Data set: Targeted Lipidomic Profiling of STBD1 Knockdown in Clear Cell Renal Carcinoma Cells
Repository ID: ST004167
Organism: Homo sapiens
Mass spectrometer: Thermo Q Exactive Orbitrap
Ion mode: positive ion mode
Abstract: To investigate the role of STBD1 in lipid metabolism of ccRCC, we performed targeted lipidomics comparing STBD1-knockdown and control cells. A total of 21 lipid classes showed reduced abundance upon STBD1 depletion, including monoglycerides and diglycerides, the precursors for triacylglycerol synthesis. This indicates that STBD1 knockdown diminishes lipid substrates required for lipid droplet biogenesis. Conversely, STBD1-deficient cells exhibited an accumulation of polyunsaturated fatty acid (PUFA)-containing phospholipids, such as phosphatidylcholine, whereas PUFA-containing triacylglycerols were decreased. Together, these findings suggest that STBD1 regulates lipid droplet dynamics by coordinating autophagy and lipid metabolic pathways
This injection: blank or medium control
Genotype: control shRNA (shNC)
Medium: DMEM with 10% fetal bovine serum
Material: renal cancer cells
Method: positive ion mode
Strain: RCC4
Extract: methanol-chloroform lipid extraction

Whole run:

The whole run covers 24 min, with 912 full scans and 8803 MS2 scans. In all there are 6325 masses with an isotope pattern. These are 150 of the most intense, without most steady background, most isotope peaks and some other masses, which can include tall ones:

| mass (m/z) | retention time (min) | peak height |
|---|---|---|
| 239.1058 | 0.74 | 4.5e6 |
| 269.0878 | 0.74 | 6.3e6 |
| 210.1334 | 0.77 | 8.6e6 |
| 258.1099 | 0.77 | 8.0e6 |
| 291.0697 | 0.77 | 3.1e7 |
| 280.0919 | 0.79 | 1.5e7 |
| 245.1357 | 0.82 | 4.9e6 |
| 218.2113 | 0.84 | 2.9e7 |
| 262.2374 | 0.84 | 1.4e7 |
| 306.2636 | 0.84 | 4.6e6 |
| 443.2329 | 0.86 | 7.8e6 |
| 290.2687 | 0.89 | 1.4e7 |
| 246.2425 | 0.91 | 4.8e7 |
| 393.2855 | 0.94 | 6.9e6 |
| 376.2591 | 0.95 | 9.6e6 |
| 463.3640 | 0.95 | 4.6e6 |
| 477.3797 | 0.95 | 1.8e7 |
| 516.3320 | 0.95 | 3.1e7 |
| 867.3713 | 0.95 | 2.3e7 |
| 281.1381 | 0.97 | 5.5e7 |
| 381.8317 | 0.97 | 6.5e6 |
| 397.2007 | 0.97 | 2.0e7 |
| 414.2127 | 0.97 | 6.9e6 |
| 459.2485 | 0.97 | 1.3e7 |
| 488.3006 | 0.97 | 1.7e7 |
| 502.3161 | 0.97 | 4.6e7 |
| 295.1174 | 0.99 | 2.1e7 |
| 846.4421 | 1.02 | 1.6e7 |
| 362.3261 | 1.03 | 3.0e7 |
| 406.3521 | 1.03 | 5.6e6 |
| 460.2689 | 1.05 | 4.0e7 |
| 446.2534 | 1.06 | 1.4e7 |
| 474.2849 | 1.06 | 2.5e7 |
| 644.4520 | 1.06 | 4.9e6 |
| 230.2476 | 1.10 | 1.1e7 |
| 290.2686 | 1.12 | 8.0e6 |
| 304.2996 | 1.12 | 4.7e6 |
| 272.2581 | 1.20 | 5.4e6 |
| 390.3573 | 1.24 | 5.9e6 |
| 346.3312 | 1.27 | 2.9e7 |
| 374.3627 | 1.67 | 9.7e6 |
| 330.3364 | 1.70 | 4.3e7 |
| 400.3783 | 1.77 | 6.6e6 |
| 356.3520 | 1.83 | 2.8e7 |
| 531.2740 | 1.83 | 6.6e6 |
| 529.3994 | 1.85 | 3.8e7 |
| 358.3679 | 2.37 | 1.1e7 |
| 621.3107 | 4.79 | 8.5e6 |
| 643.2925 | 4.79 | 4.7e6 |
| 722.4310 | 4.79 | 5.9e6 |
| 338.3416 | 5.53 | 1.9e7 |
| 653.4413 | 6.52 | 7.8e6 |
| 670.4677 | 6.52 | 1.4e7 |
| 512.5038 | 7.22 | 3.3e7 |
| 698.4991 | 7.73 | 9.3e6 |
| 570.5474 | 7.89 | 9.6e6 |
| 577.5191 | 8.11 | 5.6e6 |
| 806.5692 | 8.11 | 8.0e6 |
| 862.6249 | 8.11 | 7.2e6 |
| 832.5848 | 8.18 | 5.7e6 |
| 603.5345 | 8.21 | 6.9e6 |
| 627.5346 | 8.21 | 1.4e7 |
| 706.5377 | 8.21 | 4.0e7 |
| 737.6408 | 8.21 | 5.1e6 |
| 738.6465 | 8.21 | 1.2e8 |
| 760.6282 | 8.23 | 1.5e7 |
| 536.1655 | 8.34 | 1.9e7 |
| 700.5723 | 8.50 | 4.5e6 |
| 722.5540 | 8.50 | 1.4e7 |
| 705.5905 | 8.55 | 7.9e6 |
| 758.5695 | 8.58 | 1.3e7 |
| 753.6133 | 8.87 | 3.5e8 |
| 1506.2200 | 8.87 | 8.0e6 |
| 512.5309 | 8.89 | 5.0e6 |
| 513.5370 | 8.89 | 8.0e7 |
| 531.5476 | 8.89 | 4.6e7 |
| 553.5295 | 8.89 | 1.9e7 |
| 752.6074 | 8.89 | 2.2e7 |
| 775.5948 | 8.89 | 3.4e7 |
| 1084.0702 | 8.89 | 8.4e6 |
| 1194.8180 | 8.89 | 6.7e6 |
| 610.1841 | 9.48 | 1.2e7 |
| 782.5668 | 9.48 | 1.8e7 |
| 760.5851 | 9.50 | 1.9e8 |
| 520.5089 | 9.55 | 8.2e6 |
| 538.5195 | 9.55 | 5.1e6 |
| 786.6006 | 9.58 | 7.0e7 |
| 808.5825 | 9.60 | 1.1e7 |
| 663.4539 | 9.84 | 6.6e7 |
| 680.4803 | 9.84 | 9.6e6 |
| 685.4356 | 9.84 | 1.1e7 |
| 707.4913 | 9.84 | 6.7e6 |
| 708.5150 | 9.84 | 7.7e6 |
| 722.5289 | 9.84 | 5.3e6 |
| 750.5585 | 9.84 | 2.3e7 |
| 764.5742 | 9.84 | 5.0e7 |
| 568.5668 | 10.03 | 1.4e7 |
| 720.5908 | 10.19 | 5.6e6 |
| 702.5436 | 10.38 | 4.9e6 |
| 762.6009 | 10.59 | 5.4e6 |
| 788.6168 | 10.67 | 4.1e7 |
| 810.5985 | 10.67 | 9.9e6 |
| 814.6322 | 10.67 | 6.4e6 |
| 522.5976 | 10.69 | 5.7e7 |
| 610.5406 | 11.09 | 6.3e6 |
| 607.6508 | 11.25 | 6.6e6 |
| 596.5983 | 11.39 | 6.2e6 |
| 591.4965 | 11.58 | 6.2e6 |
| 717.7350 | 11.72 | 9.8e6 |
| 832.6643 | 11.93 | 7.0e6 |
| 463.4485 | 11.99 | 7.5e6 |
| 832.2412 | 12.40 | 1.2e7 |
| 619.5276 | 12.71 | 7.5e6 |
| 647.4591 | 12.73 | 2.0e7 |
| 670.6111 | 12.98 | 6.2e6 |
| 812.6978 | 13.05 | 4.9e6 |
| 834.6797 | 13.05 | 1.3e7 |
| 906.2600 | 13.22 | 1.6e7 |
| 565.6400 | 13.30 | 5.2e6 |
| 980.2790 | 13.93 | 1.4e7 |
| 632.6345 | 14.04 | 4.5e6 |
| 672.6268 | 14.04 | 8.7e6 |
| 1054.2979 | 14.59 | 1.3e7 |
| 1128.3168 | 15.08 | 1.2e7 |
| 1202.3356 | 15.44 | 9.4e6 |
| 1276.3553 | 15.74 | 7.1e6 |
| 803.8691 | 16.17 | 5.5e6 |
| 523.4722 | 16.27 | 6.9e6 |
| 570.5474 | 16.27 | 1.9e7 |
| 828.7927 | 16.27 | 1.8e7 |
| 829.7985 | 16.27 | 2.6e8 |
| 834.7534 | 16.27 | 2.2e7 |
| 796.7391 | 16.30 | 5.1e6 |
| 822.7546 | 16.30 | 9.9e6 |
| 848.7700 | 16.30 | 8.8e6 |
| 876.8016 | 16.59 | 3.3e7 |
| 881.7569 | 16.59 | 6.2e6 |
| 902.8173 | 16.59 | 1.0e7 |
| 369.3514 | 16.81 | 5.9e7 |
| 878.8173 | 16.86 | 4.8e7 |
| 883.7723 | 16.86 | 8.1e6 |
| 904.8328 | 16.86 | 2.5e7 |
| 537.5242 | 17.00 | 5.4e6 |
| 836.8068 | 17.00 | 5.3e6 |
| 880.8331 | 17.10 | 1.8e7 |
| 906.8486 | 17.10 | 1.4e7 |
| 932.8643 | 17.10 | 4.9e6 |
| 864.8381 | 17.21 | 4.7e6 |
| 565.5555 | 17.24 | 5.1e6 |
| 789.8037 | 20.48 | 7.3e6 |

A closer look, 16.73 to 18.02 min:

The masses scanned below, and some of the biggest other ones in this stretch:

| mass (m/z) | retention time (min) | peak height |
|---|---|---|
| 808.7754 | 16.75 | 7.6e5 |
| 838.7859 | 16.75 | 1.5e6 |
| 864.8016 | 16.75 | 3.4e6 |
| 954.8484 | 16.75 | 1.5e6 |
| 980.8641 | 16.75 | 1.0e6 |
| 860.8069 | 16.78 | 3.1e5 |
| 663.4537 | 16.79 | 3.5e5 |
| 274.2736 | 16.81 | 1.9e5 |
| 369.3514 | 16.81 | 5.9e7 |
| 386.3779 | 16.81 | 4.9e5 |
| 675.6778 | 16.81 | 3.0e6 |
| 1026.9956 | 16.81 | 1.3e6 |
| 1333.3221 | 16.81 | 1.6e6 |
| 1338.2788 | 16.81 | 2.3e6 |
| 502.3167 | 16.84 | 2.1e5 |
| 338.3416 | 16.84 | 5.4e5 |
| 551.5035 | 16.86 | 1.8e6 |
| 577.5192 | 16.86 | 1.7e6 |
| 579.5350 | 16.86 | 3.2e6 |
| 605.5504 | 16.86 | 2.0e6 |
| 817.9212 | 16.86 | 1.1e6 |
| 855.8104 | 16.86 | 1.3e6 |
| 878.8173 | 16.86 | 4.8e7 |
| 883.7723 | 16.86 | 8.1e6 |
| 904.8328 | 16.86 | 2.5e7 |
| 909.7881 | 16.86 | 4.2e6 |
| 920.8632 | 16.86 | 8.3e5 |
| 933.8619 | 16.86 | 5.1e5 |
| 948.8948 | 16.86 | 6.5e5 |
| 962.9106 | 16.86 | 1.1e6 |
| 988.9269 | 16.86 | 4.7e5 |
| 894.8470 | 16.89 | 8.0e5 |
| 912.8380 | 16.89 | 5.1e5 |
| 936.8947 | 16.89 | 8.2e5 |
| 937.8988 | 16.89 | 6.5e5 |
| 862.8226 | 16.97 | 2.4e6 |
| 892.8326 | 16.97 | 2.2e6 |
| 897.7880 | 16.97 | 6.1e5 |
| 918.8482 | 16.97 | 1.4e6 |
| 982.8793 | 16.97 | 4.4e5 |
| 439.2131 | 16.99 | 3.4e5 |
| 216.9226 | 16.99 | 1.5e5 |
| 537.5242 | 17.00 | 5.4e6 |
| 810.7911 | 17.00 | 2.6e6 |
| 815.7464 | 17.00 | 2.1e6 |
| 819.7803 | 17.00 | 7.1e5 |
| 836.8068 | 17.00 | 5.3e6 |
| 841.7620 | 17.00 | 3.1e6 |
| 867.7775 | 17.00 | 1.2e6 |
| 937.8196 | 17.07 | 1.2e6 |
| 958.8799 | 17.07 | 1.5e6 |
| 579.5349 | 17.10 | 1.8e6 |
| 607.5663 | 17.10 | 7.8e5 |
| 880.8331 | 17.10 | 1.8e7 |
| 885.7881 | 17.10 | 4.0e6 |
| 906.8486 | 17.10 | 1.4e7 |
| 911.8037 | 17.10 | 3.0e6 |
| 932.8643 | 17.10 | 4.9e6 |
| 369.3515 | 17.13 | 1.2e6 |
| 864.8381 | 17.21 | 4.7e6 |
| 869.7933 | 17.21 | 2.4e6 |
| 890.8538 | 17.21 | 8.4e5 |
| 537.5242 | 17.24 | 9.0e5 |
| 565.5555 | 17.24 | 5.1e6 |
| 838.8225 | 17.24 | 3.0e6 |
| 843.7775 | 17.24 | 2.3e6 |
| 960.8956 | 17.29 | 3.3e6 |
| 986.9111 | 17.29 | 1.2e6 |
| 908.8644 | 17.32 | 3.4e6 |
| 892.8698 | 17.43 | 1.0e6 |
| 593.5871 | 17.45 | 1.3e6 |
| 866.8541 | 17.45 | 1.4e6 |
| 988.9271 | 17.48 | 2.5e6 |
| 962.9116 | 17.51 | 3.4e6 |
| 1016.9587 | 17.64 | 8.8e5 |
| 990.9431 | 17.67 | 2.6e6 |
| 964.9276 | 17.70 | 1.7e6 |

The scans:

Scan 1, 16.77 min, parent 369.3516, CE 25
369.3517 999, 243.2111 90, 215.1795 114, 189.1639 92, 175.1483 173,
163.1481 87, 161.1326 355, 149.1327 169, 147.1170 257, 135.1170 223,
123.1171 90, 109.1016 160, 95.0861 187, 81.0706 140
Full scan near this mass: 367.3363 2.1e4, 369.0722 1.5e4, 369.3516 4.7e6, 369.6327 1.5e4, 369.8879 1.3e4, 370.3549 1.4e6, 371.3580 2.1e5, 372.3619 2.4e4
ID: Tentatively 5-beta-cholestan-3-beta,6-beta-diol, CC(C)CCCC(C)C1CCC2C3CC(O)C4CC(O)CCC4(C)C3CCC12C or a related isomer (C27H48O2, [M+H-2H2O]+). (p = 0.68). Likely class: Steroids and steroid derivatives.
Fragment ions: 369.3517 C27H45+ (precursor); 243.2111 C18H27+ (loss of C9H18); 215.1795 C16H23+ (loss of C11H22); 189.1639 C14H21+ (loss of C13H24); 175.1483 C13H19+ (loss of C14H26); 163.1481 C12H19+; 161.1326 C12H17+; 149.1327 C11H17+; 147.1170 C11H15+; 135.1170 C10H15+; 123.1171 C9H15+; 109.1016 C8H13+; 95.0861 C7H11+; 81.0706 C6H9+

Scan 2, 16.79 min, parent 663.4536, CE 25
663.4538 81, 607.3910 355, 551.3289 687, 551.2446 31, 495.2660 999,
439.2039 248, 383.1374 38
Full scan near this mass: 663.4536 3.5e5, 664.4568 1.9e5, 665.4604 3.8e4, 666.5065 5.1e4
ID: [M+H]+ of C42H63O4P, probably Tris(2,4-di-tert-butylphenyl)phosphate, CC(C)(C)c1ccc(OP(=O)(Oc2ccc(C(C)(C)C)cc2C(C)(C)C)Oc2ccc(C(C)(C)C)cc2C(C)(C)C)c(C(C)(C)C)c1.

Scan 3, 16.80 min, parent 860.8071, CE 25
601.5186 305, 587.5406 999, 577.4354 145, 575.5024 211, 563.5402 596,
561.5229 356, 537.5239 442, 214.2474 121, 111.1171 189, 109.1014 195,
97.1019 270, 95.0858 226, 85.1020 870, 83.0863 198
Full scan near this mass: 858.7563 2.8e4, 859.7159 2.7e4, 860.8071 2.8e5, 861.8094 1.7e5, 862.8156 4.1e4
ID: Composition C55H106NO5+; not identified further.

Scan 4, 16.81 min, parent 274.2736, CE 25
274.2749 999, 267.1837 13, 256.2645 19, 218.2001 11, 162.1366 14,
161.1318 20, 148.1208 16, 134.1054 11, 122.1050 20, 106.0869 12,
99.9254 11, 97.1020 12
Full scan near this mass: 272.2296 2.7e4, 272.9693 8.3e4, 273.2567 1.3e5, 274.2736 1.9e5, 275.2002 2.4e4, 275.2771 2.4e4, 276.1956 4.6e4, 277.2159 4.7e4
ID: Composition C16H36NO2+; not identified further. This scan alone may not settle the call.

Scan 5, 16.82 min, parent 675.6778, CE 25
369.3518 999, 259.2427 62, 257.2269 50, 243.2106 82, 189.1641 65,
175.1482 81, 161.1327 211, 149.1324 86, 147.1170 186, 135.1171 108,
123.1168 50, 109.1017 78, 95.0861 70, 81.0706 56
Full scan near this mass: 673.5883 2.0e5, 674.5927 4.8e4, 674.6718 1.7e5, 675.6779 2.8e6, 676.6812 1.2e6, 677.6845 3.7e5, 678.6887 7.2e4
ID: Small ions: 161.1327 C12H17+, 135.1171 C10H15+, 109.1017 C8H13+, 95.0861 C7H11+, 81.0706 C6H9+. Formula: undetermined. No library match.

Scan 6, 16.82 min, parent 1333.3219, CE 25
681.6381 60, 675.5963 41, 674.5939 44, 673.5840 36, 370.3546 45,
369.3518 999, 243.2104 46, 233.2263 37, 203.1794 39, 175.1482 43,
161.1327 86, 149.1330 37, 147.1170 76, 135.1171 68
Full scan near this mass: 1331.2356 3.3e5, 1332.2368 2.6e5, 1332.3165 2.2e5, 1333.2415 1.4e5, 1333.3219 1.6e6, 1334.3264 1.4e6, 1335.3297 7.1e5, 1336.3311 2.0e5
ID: Small ions: 147.1170 C11H15+, 135.1171 C10H15+. Formula: undetermined. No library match.

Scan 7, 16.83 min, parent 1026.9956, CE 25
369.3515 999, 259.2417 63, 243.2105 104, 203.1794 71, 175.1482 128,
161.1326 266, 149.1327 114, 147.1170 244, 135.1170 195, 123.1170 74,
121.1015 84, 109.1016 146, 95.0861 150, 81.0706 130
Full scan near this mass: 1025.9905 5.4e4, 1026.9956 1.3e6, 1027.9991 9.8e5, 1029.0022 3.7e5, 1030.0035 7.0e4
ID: Small ions: 149.1327 C11H17+, 135.1170 C10H15+, 123.1170 C9H15+, 121.1015 C9H13+, 109.1016 C8H13+, 95.0861 C7H11+, 81.0706 C6H9+. Formula: undetermined. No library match.

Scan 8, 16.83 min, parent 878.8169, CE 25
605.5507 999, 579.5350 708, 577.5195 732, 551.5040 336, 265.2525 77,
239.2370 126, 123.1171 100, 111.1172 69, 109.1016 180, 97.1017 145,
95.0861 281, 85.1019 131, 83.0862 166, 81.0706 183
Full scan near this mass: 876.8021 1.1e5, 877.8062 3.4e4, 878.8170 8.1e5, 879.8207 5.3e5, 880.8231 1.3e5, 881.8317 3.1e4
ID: Level 3: TG 52:1 | C55H104O6 | [M+NH4]+. Only the total of carbons and double bonds is known.
Fragment ions: 123.1171 C9H15+; 111.1172 C8H15+; 109.1016 C8H13+; 97.1017 C7H13+; 95.0861 C7H11+; 85.1019 C6H13+; 83.0862 C6H11+; 81.0706 C6H9+

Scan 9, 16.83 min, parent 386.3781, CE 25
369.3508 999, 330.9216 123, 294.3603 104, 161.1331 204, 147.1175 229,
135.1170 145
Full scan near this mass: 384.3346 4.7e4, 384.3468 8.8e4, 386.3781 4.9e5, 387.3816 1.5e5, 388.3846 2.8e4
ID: Composition C27H48N+; not identified further. This ion alone may not settle the call.

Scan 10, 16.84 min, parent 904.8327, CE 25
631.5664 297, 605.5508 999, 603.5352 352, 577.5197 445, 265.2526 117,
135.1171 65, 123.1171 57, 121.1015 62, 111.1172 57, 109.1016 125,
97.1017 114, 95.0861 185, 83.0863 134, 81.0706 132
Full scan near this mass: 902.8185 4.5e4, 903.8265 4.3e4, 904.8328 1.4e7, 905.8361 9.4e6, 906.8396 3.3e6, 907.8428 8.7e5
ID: [M+NH4]+ of TG 54:2, C57H106O6 (rule-based lipid annotation).
Fragment ions: 135.1171 C10H15+; 123.1171 C9H15+; 121.1015 C9H13+; 111.1172 C8H15+; 109.1016 C8H13+; 97.1017 C7H13+; 95.0861 C7H11+; 83.0863 C6H11+; 81.0706 C6H9+

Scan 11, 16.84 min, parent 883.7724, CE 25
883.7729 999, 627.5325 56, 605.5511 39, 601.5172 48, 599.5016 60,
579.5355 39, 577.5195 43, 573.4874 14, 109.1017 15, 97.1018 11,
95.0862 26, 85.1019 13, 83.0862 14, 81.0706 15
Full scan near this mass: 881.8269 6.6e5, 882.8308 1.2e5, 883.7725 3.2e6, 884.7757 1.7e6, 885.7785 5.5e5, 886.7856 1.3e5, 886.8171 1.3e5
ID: Appears at about the same time as scan 8, and the two masses fit one molecule, C55H104O6, as [M+NH4]+ there and [M+Na]+ here. So this ion is probably C55H104NaO6+.
Fragment ions: 883.7729 C55H104NaO6+ (precursor); 605.5511 C37H74NaO4+; 579.5355 C35H72NaO4+; 577.5195 C35H70NaO4+; 573.4874 C35H66NaO4+; 109.1017 C8H13+; 97.1018 C7H13+; 95.0862 C7H11+; 85.1019 C6H13+; 83.0862 C6H11+; 81.0706 C6H9+

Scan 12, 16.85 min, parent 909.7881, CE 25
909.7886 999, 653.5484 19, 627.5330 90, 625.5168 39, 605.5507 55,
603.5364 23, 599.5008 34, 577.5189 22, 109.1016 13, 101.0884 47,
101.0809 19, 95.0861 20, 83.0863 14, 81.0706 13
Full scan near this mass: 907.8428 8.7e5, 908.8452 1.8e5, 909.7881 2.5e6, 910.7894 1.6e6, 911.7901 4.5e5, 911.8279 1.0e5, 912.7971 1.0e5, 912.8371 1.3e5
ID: Elutes with scan 10, and together they fit one molecule, C57H106O6, as [M+NH4]+ there and [M+Na]+ here. So this ion is probably C57H106NaO6+.

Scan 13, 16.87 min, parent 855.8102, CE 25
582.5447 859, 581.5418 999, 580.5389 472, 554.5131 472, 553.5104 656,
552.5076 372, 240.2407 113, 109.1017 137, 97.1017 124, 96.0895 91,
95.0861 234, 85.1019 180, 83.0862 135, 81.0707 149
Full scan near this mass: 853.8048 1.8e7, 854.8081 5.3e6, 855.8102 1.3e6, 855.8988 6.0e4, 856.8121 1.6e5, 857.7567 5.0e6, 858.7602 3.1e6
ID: Small ions: 109.1017 C8H13+, 97.1017 C7H13+, 95.0861 C7H11+, 85.1019 C6H13+, 83.0862 C6H11+, 81.0707 C6H9+. Formula: undetermined. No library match.

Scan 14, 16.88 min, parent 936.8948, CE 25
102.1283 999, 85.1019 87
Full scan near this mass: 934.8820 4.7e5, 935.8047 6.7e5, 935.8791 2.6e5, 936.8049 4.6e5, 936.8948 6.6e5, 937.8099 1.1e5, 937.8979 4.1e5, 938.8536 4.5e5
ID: Small ions: 102.1283 C6H16N+, 85.1019 C6H13+. Formula: undetermined. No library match.

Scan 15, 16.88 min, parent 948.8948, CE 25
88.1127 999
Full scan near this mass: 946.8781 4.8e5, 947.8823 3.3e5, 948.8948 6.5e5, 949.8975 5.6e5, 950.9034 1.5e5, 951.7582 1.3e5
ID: Tentative composition C60H118NO6+. This scan alone may not settle the call. (p = 0.70)

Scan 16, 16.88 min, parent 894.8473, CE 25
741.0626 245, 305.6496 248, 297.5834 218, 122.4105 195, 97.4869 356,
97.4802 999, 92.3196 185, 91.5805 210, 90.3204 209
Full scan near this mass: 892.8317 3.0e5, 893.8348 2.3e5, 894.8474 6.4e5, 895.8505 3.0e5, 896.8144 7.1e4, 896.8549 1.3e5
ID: Tentative composition C56H112NO6+. This scan alone may not settle the call. Much of the strong signal is not assigned to this ion.

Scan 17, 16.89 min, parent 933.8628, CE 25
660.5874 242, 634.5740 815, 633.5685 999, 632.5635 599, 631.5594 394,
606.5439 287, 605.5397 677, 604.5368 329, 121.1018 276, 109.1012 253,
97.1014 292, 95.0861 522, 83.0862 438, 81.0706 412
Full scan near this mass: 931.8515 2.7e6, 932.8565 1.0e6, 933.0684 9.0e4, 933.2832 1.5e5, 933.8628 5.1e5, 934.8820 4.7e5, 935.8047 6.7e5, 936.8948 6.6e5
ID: Tentative composition C58H113N2O6+. This ion alone may not settle the call.

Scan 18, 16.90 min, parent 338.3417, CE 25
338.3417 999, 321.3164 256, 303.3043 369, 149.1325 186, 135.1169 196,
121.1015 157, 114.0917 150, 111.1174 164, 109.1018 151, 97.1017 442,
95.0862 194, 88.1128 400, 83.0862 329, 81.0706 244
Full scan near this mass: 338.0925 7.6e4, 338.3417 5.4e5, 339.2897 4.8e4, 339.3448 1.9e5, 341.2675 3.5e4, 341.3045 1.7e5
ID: Likely formula C22H43NO ([M+H]+, ion C22H44NO+). (p = 0.94). Likely class: Fatty Acyls.
Fragment ions: 338.3417 C22H44NO+ (precursor); 321.3164 C22H41O+ (loss of NH3); 149.1325 C11H17+; 135.1169 C10H15+; 121.1015 C9H13+; 114.0917 C6H12NO+; 111.1174 C8H15+; 109.1018 C8H13+; 97.1017 C7H13+; 95.0862 C7H11+; 88.1128 C5H14N+; 83.0862 C6H11+; 81.0706 C6H9+

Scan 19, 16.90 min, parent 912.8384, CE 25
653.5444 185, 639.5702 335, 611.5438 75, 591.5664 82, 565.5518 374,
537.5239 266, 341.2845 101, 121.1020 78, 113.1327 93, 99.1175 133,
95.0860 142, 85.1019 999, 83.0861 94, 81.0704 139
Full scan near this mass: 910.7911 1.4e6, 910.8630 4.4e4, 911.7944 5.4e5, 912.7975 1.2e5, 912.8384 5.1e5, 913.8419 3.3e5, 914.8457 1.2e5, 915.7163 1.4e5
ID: Likely formula C59H106O5 ([M+NH4]+, ion C59H110NO5+). (p = 0.88). Likely class: Glycerolipids.
Fragment ions: 611.5438 C41H71O3+; 341.2845 C24H37O+; 121.1020 C9H13+; 113.1327 C8H17+; 99.1175 C7H15+; 95.0860 C7H11+; 85.1019 C6H13+; 83.0861 C6H11+; 81.0704 C6H9+

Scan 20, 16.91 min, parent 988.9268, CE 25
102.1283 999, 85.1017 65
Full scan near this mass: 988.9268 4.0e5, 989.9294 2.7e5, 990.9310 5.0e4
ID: Tentative composition C63H122NO6+. (p = 0.80).
Fragment ions: 85.1017 C6H13+

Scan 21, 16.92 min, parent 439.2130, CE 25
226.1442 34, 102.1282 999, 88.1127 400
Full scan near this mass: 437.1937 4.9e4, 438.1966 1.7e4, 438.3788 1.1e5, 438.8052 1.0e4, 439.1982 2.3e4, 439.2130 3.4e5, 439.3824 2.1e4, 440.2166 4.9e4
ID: Small ions: 102.1282 C6H16N+, 88.1127 C5H14N+. Formula: undetermined. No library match.

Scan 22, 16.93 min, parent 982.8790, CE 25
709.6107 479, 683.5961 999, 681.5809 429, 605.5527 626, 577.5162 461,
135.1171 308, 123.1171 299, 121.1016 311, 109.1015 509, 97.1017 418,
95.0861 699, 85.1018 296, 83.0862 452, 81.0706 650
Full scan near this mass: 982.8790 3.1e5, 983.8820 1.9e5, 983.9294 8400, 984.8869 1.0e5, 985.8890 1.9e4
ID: Tentative composition C63H116NO6+. (p = 0.69).
Fragment ions: 605.5527 C39H73O4+; 135.1171 C10H15+; 123.1171 C9H15+; 121.1016 C9H13+; 109.1015 C8H13+; 97.1017 C7H13+; 95.0861 C7H11+; 85.1018 C6H13+; 83.0862 C6H11+; 81.0706 C6H9+

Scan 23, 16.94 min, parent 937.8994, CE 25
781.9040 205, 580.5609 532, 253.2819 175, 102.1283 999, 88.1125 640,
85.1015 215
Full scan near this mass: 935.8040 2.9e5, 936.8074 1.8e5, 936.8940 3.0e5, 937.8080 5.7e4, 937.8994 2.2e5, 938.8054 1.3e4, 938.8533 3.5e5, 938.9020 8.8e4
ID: Tentative composition C59H118NO6+. What was isolated is the M+1 isotope of that ion. (p = 0.79)

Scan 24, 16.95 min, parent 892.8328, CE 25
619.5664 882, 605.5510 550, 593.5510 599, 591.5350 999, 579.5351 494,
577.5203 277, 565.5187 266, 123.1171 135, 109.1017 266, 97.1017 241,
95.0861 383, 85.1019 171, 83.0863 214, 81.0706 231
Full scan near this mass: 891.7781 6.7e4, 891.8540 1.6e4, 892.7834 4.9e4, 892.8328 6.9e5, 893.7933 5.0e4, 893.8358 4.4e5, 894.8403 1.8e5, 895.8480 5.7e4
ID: [M+NH4]+ of TG 53:1, C56H106O6 (rule-based lipid annotation). Sum composition; the individual chains are not resolved.
Fragment ions: 577.5203 C37H69O4+; 123.1171 C9H15+; 109.1017 C8H13+; 97.1017 C7H13+; 95.0861 C7H11+; 85.1019 C6H13+; 83.0863 C6H11+; 81.0706 C6H9+

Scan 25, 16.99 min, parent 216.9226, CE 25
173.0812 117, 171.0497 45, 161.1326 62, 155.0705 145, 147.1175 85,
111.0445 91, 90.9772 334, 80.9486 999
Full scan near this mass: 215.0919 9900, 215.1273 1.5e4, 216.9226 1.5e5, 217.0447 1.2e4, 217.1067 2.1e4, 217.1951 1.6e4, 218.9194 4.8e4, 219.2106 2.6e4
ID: Probably not a sample metabolite as such: salt cluster ion, C2H2O4ClNa4+. (p = 0.97)

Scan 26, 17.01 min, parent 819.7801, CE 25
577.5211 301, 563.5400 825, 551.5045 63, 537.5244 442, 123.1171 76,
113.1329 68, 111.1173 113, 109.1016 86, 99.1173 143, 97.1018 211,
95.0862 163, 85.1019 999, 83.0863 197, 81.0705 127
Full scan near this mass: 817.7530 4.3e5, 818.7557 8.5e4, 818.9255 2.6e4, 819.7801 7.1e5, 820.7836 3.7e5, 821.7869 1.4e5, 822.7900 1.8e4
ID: Likely formula C53H102O5 ([M+H]+, ion C53H103O5+). (p = 0.99). Likely class: Glycerolipids.
Fragment ions: 577.5211 C37H69O4+; 551.5045 C35H67O4+; 123.1171 C9H15+; 113.1329 C8H17+; 111.1173 C8H15+; 109.1016 C8H13+; 99.1173 C7H15+; 97.1018 C7H13+; 95.0862 C7H11+; 85.1019 C6H13+; 83.0863 C6H11+; 81.0705 C6H9+

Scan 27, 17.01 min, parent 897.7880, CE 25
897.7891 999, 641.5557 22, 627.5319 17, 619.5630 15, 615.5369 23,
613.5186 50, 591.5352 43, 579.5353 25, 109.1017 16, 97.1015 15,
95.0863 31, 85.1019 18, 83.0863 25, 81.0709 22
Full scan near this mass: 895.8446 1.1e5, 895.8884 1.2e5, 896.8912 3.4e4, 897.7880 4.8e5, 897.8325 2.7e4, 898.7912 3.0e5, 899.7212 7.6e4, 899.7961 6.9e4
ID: Comes out with scan 24, and the two masses fit one molecule, C56H106O6, as [M+NH4]+ there and [M+Na]+ here. So this ion is probably C56H106NaO6+.
Fragment ions: 897.7891 C56H106NaO6+ (precursor); 613.5186 C38H70NaO4+; 591.5352 C36H72NaO4+; 579.5353 C35H72NaO4+; 109.1017 C8H13+; 97.1015 C7H13+; 95.0863 C7H11+; 85.1019 C6H13+; 83.0863 C6H11+; 81.0709 C6H9+

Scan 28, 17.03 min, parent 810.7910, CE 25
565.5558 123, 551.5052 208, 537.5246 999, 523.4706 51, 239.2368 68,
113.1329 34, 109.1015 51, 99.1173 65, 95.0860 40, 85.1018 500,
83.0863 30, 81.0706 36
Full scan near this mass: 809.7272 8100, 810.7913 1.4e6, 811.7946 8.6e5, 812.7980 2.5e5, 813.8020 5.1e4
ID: TG O-48:0, C51H100O5, [M+NH4]+ (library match). Belongs to ether triacylglycerol.
Fragment ions: 113.1329 C8H17+; 109.1015 C8H13+; 99.1173 C7H15+; 95.0860 C7H11+; 85.1018 C6H13+; 83.0863 C6H11+

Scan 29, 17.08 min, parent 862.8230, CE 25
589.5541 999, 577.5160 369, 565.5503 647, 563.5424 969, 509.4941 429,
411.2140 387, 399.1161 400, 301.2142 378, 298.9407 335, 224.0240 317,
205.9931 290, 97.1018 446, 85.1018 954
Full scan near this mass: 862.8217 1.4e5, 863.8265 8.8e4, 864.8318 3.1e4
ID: Composition C55H108NO5+; not identified further.

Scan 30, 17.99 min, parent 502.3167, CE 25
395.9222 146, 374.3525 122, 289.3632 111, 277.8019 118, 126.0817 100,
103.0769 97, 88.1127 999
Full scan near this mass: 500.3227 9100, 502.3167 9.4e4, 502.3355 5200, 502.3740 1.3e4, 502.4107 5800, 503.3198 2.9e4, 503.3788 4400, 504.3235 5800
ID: Small ions: 88.1127 C5H14N+. Formula candidates: C29H44NO6+, score 0.21. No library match.

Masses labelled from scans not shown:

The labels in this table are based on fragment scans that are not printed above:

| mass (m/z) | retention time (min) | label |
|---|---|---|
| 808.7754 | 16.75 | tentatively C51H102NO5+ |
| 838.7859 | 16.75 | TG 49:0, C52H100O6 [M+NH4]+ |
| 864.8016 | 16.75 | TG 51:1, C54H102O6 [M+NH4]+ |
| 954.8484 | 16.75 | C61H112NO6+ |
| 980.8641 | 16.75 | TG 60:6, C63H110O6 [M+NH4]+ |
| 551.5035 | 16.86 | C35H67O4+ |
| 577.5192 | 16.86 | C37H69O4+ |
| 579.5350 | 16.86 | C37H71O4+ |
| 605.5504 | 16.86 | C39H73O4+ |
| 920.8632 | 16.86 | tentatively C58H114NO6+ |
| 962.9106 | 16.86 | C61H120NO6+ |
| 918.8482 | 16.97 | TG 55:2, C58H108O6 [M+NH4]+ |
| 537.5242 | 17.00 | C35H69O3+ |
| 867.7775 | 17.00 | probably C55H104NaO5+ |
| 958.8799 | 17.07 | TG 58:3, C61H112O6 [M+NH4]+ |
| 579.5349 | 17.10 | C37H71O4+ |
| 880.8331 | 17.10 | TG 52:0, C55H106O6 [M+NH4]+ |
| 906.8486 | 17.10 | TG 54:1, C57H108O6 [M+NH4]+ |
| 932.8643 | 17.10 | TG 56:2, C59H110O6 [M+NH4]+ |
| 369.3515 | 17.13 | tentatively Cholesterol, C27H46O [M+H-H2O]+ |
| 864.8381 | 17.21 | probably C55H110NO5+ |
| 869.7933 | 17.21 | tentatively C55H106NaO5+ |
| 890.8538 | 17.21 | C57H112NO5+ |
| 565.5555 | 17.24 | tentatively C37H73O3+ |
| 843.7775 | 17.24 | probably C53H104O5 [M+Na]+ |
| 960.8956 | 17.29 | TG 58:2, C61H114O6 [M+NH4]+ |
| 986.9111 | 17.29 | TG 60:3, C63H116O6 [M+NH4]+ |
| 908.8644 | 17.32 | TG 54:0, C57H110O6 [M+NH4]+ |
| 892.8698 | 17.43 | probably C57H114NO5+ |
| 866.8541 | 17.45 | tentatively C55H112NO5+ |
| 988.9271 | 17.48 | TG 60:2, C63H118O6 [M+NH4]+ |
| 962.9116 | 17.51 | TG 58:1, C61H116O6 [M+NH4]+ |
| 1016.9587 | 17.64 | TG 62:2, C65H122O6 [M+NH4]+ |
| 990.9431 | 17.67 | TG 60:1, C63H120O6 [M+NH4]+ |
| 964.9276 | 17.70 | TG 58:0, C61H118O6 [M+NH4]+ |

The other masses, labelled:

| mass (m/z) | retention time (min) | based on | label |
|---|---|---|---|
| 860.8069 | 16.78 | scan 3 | probably C55H106NO5+ |
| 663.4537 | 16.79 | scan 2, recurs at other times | likely Tris(2,4-di-tert-butylphenyl)phosphate, C42H63O4P [M+H]+, usually a lab contaminant (perhaps background, or a peak's tail) |
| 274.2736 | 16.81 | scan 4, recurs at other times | probably C16H36NO2+ (perhaps background, or a peak's tail) |
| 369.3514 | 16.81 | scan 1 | tentatively 5-beta-cholestan-3-beta,6-beta-diol or an isomer, C27H48O2 [M+H-2H2O]+ |
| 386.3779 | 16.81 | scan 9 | probably C27H48N+ |
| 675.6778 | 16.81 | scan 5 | unassigned |
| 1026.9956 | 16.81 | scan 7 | unassigned |
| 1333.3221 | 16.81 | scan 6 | unassigned |
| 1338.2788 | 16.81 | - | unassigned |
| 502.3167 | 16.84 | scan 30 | unassigned |
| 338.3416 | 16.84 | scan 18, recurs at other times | probably C22H43NO [M+H]+ (perhaps background, or a peak's tail) |
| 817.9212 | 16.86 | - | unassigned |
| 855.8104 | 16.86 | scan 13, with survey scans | probably an isotope peak of 852.8016 |
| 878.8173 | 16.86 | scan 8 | TG 52:1, C55H104O6 [M+NH4]+ |
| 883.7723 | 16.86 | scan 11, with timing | probably [M+Na]+ of the molecule that gives 878.8173 (TG 52:1) |
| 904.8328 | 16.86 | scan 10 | TG 54:2, C57H106O6 [M+NH4]+ |
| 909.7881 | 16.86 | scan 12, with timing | probably [M+Na]+ of the molecule that gives 904.8328 (TG 54:2) |
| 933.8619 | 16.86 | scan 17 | tentatively C58H113N2O6+ |
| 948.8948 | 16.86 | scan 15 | tentatively C60H118NO6+ |
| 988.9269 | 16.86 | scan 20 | tentatively C63H122NO6+ |
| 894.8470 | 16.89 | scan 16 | tentatively C56H112NO6+ (the spectrum may be mixed) |
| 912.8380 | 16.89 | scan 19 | probably C59H106O5 [M+NH4]+ |
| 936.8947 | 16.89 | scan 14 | unassigned |
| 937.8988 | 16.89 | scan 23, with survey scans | probably an isotope peak of 936.8947 |
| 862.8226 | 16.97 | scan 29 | probably C55H108NO5+ |
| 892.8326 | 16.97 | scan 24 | TG 53:1, C56H106O6 [M+NH4]+ |
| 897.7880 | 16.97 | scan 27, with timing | probably [M+Na]+ of the molecule that gives 892.8326 (TG 53:1) |
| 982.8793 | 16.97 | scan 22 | tentatively C63H116NO6+ |
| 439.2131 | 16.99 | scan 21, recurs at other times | unassigned (perhaps background, or a peak's tail) |
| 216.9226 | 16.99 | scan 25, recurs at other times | probably a salt cluster ion (perhaps background, or a peak's tail) |
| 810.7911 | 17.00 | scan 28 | putatively TG O-48:0, C51H100O5 [M+NH4]+ |
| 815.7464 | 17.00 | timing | probably [M+Na]+ of the molecule that gives 810.7911 (putatively TG O-48:0) |
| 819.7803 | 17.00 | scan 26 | probably C53H102O5 [M+H]+ |
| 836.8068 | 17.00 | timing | probably [M+NH4]+ of the molecule that gives 819.7803 (C53H102O5) |
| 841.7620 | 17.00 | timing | probably [M+Na]+ of the molecule that gives 819.7803 (C53H102O5) |
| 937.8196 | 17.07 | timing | probably [M+Na]+ of the molecule that gives 932.8643 (TG 56:2) |
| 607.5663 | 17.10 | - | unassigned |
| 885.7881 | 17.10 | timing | probably [M+Na]+ of the molecule that gives 880.8331 (TG 52:0) |
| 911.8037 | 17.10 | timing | probably [M+Na]+ of the molecule that gives 906.8486 (TG 54:1) |
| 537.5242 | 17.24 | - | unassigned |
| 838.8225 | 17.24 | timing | probably [M+NH4]+ of the molecule that gives 843.7775 (C53H104O5) |
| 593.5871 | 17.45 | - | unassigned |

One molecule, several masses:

- At 16.86 min, 2 masses probably come from one molecule, TG 52:1 (C55H104O6): 878.8173 [M+NH4]+ and 883.7723 [M+Na]+.
- At 16.86 min, 2 masses probably come from one molecule, TG 54:2 (C57H106O6): 904.8328 [M+NH4]+ and 909.7881 [M+Na]+.
- At 16.97 min, 2 masses probably come from one molecule, TG 53:1 (C56H106O6): 892.8326 [M+NH4]+ and 897.7880 [M+Na]+.
- At 17.00 min, 2 masses probably come from one molecule, putatively TG O-48:0 (C51H100O5): 810.7911 [M+NH4]+ and 815.7464 [M+Na]+.
- At 17.00 min, 3 masses probably come from one molecule, C53H102O5: 819.7803 [M+H]+, 841.7620 [M+Na]+ and 836.8068 [M+NH4]+.
- At 17.10 min, 2 masses probably come from one molecule, TG 52:0 (C55H106O6): 880.8331 [M+NH4]+ and 885.7881 [M+Na]+.
- At 17.10 min, 2 masses probably come from one molecule, TG 54:1 (C57H108O6): 906.8486 [M+NH4]+ and 911.8037 [M+Na]+.
- At 17.10 min, 2 masses probably come from one molecule, TG 56:2 (C59H110O6): 932.8643 [M+NH4]+ and 937.8196 [M+Na]+.
- At 17.24 min, 2 masses probably come from one molecule, C53H104O5: 843.7775 [M+Na]+ and 838.8225 [M+NH4]+.